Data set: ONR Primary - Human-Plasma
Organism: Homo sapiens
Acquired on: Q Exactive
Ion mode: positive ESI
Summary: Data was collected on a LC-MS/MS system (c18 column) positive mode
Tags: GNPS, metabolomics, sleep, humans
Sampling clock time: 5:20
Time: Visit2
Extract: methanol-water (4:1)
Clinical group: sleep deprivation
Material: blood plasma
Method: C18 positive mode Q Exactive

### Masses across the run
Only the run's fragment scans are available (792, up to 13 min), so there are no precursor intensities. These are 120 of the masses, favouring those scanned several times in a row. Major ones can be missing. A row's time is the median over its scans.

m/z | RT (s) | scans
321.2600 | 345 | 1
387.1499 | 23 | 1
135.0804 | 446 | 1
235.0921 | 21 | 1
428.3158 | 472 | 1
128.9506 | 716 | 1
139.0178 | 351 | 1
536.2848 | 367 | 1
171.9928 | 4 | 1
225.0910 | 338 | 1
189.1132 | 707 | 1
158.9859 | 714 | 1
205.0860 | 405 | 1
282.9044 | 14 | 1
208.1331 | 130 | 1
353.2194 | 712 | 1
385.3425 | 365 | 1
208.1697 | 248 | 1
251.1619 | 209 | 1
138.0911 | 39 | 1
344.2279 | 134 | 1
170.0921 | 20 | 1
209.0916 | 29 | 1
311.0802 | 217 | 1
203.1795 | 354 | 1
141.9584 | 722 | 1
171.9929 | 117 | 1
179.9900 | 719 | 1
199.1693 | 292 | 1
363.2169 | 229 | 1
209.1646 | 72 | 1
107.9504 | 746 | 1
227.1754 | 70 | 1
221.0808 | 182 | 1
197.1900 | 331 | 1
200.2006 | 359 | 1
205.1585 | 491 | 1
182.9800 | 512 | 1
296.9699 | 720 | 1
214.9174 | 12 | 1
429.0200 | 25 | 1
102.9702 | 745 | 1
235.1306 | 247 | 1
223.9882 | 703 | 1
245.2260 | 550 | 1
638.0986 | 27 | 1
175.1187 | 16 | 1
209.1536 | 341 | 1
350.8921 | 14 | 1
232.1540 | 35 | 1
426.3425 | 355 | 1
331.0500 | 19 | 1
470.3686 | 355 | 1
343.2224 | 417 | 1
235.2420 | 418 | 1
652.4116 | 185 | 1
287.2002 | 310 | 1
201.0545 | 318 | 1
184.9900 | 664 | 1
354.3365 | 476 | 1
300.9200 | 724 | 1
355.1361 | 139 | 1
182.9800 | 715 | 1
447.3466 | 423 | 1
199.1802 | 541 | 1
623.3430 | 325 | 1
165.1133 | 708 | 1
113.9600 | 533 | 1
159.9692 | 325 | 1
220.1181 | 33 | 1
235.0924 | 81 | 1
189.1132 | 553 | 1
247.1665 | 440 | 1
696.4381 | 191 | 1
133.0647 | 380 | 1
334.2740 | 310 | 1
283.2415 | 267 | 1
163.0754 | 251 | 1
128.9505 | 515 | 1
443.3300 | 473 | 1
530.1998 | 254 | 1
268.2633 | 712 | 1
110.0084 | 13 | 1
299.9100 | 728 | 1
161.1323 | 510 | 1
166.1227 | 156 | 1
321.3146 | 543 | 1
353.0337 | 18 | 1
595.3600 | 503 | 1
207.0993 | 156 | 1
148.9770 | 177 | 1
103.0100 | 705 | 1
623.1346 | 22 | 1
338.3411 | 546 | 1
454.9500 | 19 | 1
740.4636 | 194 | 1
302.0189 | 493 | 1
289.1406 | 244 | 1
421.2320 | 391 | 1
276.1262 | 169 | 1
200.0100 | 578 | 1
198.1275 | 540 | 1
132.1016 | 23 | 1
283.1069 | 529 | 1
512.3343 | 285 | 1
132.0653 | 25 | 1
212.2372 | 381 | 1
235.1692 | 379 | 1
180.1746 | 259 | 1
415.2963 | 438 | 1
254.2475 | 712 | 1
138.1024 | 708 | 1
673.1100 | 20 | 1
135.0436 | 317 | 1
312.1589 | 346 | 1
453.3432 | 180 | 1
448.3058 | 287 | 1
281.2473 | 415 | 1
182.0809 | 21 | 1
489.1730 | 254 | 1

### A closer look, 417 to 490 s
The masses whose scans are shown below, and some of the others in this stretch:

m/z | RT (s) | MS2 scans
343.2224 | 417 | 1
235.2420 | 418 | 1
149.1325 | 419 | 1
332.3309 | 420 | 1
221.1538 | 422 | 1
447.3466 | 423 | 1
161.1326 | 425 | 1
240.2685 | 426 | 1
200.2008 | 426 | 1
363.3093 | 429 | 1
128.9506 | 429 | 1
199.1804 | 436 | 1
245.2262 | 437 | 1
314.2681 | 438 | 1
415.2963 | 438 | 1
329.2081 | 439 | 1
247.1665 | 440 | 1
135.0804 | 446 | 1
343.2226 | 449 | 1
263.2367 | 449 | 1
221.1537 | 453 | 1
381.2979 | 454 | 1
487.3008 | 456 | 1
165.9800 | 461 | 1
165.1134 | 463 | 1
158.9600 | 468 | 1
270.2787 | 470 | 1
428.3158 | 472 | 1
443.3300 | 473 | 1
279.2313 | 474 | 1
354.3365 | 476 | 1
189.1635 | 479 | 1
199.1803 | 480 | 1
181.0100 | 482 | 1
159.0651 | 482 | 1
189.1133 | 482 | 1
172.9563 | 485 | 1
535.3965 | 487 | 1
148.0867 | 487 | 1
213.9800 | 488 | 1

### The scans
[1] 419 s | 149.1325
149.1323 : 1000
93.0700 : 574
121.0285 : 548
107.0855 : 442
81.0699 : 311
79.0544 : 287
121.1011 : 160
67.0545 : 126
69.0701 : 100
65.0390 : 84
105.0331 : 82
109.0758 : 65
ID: The ion is C11H17+. Confidence 1.00.
Assigned peaks: 149.1323 C11H17+ precursor; 121.1011 C9H13+ (C2H4 lost); 107.0855 C8H11+ (C3H6 lost); 93.0700 C7H9+ (C4H8 lost); 81.0699 C6H9+ (C5H8 lost); 79.0544 C6H7+ (C5H10 lost); 69.0701 C5H9+ (C6H8 lost); 67.0545 C5H7+ (C6H10 lost); 65.0390 C5H5+ (C6H12 lost)

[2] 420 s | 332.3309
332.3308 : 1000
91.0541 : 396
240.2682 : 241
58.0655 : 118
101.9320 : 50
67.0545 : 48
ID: The ion is C23H42N+. Confidence 1.00.
Assigned peaks: 332.3308 C23H42N+ precursor; 240.2682 C16H34N+ (C7H8 lost); 91.0541 C7H7+; 67.0545 C5H7+; 58.0655 C3H8N+

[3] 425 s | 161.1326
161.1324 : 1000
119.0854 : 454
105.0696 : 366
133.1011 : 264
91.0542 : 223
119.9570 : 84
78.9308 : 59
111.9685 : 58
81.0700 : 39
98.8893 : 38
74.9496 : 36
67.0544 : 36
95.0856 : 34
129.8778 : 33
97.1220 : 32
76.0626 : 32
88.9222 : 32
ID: The ion is C12H17+. Confidence 1.00.
Assigned peaks: 161.1324 C12H17+ precursor; 133.1011 C10H13+ (C2H4 lost); 119.0854 C9H11+ (C3H6 lost); 105.0696 C8H9+ (C4H8 lost); 95.0856 C7H11+ (C5H6 lost); 91.0542 C7H7+ (C5H10 lost); 81.0700 C6H9+ (C6H8 lost); 67.0544 C5H7+ (C7H10 lost)
Ranked candidates for C12H18O [M+H-H2O]+: CC1(C)C2CC=C(C3(O)CC3)C1C2 0.06; 2-ethenyl-6-ethylidenebicyclo[2.2.2]octan-2-ol, C=CC1(O)CC2CCC1C(=CC)C2 0.06; other 0.88

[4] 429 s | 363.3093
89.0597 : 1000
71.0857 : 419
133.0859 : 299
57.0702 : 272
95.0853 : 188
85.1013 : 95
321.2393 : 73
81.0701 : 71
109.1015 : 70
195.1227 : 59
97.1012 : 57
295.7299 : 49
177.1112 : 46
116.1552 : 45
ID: Tentative: 3,6,9,12-Tetraoxatetracosan-1-ol (C20H42O5, [M+H]+), CCCCCCCCCCCCOCCOCCOCCOCCO, or a close isomer. Chain, branch and double-bond positions are not determined.
Assigned peaks: 195.1227 C8H19O5+; 97.1012 C7H13+; 85.1013 C6H13+; 71.0857 C5H11+; 57.0702 C4H9+

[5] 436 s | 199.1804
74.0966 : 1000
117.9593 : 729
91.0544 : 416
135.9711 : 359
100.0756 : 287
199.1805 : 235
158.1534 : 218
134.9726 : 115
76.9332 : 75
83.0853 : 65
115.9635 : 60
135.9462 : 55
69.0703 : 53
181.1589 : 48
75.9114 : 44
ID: Ion C11H23N2O+, likely [M+H]+ of C11H22N2O; structure open. Confidence 0.95.
Assigned peaks: 199.1805 C11H23N2O+ precursor; 158.1534 C9H20NO+ (C2H3N lost); 100.0756 C5H10NO+ (C6H13N lost); 91.0544 C7H7+; 83.0853 C6H11+; 74.0966 C4H12N+; 69.0703 C5H9+
Ranked candidates for C11H22N2O [M+H]+: 3-cyclohexyl-1,1-diethylurea, CCN(CC)C(=O)NC1CCCCC1 0.38; other 0.62

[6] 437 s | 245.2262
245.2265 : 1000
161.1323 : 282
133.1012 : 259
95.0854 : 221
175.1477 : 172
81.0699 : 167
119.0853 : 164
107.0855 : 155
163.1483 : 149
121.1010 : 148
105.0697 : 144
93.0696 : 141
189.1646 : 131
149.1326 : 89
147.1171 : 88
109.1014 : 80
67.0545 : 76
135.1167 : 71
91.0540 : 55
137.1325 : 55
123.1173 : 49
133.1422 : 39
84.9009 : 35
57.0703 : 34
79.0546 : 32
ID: The ion is C18H29+. Confidence 1.00.
Assigned peaks: 245.2265 C18H29+ precursor; 175.1477 C13H19+ (C5H10 lost); 163.1483 C12H19+ (C6H10 lost); 161.1323 C12H17+ (C6H12 lost); 149.1326 C11H17+ (C7H12 lost); 147.1171 C11H15+ (C7H14 lost); 137.1325 C10H17+; 135.1167 C10H15+; 133.1012 C10H13+; 123.1173 C9H15+; 121.1010 C9H13+; 119.0853 C9H11+; 109.1014 C8H13+; 107.0855 C8H11+; 105.0697 C8H9+; 95.0854 C7H11+; 93.0696 C7H9+; 91.0540 C7H7+; 81.0699 C6H9+; 79.0546 C6H7+; 67.0545 C5H7+; 57.0703 C4H9+

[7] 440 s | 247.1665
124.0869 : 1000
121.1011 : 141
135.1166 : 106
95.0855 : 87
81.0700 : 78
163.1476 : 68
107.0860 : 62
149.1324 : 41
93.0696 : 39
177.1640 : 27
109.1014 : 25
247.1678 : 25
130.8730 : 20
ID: The ion is C12H19N6+. Confidence 0.98.
Assigned peaks: 247.1678 C12H19N6+ precursor; 124.0869 C6H10N3+; 107.0860 C8H11+; 95.0855 C7H11+; 81.0700 C6H9+

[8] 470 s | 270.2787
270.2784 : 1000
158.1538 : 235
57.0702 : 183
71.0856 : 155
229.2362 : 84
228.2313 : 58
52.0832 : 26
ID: Ion C17H36NO+, likely [M+H]+ of C17H35NO; structure open. Confidence 0.95.
Assigned peaks: 270.2784 C17H36NO+ precursor; 228.2313 C14H30NO+ (C3H6 lost); 158.1538 C9H20NO+; 71.0856 C5H11+; 57.0702 C4H9+
Ranked candidates for C17H35NO [M+H]+: N,N-bis(2-ethylhexyl)formamide, CCCCC(CC)CN(C=O)CC(CC)CCCC 0.28; N,N-dioctylformamide, CCCCCCCCN(C=O)CCCCCCCC 0.06; N-octylnonanamide, CCCCCCCCNC(=O)CCCCCCCC 0.04; other 0.62

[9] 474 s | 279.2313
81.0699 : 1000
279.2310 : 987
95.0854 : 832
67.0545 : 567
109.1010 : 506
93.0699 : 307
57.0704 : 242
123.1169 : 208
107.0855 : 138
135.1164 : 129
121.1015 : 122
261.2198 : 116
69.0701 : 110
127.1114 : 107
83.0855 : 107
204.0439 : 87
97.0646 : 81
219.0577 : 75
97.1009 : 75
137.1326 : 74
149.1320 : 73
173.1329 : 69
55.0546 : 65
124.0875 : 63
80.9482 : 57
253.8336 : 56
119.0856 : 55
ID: The ion is C18H31O2+. Confidence 1.00.
Assigned peaks: 279.2310 C18H31O2+ precursor; 149.1320 C11H17+; 137.1326 C10H17+; 135.1164 C10H15+; 127.1114 C8H15O+; 123.1169 C9H15+; 121.1015 C9H13+; 119.0856 C9H11+; 109.1010 C8H13+; 107.0855 C8H11+; 97.1009 C7H13+; 97.0646 C6H9O+; 95.0854 C7H11+; 93.0699 C7H9+; 83.0855 C6H11+; 81.0699 C6H9+; 69.0701 C5H9+; 67.0545 C5H7+; 57.0704 C4H9+; 55.0546 C4H7+

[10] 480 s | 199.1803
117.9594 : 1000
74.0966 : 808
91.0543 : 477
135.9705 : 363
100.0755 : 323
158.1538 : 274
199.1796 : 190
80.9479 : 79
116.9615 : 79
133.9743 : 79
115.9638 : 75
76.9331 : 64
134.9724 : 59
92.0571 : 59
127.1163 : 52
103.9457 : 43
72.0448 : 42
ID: Ion C11H23N2O+, likely [M+H]+ of C11H22N2O; structure open. Confidence 0.94.
Assigned peaks: 199.1796 C11H23N2O+ precursor; 158.1538 C9H20NO+ (C2H3N lost); 100.0755 C5H10NO+ (C6H13N lost); 91.0543 C7H7+; 74.0966 C4H12N+; 72.0448 C3H6NO+
Ranked candidates for C11H22N2O [M+H]+: 3-cyclohexyl-1,1-diethylurea, CCN(CC)C(=O)NC1CCCCC1 0.38; other 0.62

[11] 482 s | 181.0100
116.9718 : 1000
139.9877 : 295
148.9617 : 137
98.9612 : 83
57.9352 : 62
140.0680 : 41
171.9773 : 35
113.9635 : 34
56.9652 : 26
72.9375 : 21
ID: Likely inorganic or metal-containing ion. Confidence 0.80.

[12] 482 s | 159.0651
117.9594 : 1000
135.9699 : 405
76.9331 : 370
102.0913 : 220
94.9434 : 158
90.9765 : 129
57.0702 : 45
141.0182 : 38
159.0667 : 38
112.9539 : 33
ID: Likely inorganic or metal-containing ion. Confidence 0.80.

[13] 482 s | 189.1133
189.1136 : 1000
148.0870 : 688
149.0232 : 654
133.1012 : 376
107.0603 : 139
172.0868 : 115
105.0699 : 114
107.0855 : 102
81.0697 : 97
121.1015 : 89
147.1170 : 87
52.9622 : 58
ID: The ion is C10H13N4+. Confidence 1.00.
Assigned peaks: 189.1136 C10H13N4+ precursor; 172.0868 C10H10N3+ (NH3 lost); 148.0870 C8H10N3+ (C2H3N lost); 107.0855 C8H11+ (C2H2N4 lost); 107.0603 C6H7N2+ (C4H6N2 lost); 105.0699 C8H9+ (C2H4N4 lost); 81.0697 C6H9+

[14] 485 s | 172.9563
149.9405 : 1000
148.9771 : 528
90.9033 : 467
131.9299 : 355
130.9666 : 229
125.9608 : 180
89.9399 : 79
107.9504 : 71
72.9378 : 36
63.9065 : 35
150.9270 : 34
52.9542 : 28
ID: Likely inorganic or metal-containing ion. Confidence 0.80.

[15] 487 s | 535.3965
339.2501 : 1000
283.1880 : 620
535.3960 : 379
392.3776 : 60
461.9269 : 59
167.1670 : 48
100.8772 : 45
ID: Best ion formula, uncertain: C30H56NaO6+. Confidence 0.50.
Assigned peaks: 535.3960 C30H56NaO6+ precursor; 339.2501 C18H36NaO4+; 283.1880 C14H28NaO4+

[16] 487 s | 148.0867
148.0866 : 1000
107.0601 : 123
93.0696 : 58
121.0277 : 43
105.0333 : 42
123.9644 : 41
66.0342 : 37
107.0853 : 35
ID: The ion is C8H10N3+. Confidence 1.00.
Assigned peaks: 148.0866 C8H10N3+ precursor; 107.0601 C6H7N2+ (C2H3N lost); 93.0696 C7H9+ (CHN3 lost); 66.0342 C4H4N+ (C4H6N2 lost)

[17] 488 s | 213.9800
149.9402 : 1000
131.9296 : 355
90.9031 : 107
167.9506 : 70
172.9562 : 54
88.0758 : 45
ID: Likely inorganic or metal-containing ion. Confidence 0.80.

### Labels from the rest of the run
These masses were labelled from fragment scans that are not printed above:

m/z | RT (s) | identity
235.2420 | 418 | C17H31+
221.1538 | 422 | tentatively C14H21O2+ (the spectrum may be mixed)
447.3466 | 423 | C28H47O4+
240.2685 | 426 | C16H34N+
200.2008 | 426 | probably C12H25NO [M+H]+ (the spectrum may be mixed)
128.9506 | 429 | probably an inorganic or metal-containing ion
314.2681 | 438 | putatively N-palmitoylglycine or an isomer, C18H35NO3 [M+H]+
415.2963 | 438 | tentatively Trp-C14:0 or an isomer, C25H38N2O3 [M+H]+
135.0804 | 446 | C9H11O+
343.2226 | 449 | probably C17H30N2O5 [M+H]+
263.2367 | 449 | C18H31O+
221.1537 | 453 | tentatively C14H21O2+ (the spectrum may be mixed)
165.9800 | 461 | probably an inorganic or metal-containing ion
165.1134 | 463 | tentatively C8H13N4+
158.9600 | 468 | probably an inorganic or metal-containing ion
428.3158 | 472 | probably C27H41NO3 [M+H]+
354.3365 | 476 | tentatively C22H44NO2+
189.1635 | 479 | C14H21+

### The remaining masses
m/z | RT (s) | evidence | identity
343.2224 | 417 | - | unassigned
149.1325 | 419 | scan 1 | C11H17+
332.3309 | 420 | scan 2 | C23H42N+
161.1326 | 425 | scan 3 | C12H17+
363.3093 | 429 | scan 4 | tentatively 3,6,9,12-Tetraoxatetracosan-1-ol or an isomer, C20H42O5 [M+H]+, usually a lab contaminant
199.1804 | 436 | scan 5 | probably C11H22N2O [M+H]+
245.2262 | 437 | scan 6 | C18H29+
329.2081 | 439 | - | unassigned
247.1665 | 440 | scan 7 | C12H19N6+
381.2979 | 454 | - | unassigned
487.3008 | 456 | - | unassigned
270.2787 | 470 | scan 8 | probably C17H35NO [M+H]+
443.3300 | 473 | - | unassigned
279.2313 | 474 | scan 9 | C18H31O2+
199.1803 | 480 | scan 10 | probably C11H22N2O [M+H]+
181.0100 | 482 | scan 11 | probably an inorganic or metal-containing ion
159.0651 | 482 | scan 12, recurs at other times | probably an inorganic or metal-containing ion (perhaps background, or a peak's tail)
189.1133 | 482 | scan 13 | C10H13N4+
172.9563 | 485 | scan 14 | probably an inorganic or metal-containing ion
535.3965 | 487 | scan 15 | tentatively C30H56NaO6+
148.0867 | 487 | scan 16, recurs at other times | C8H10N3+ (perhaps background, or a peak's tail)
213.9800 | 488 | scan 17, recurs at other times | probably an inorganic or metal-containing ion (perhaps background, or a peak's tail)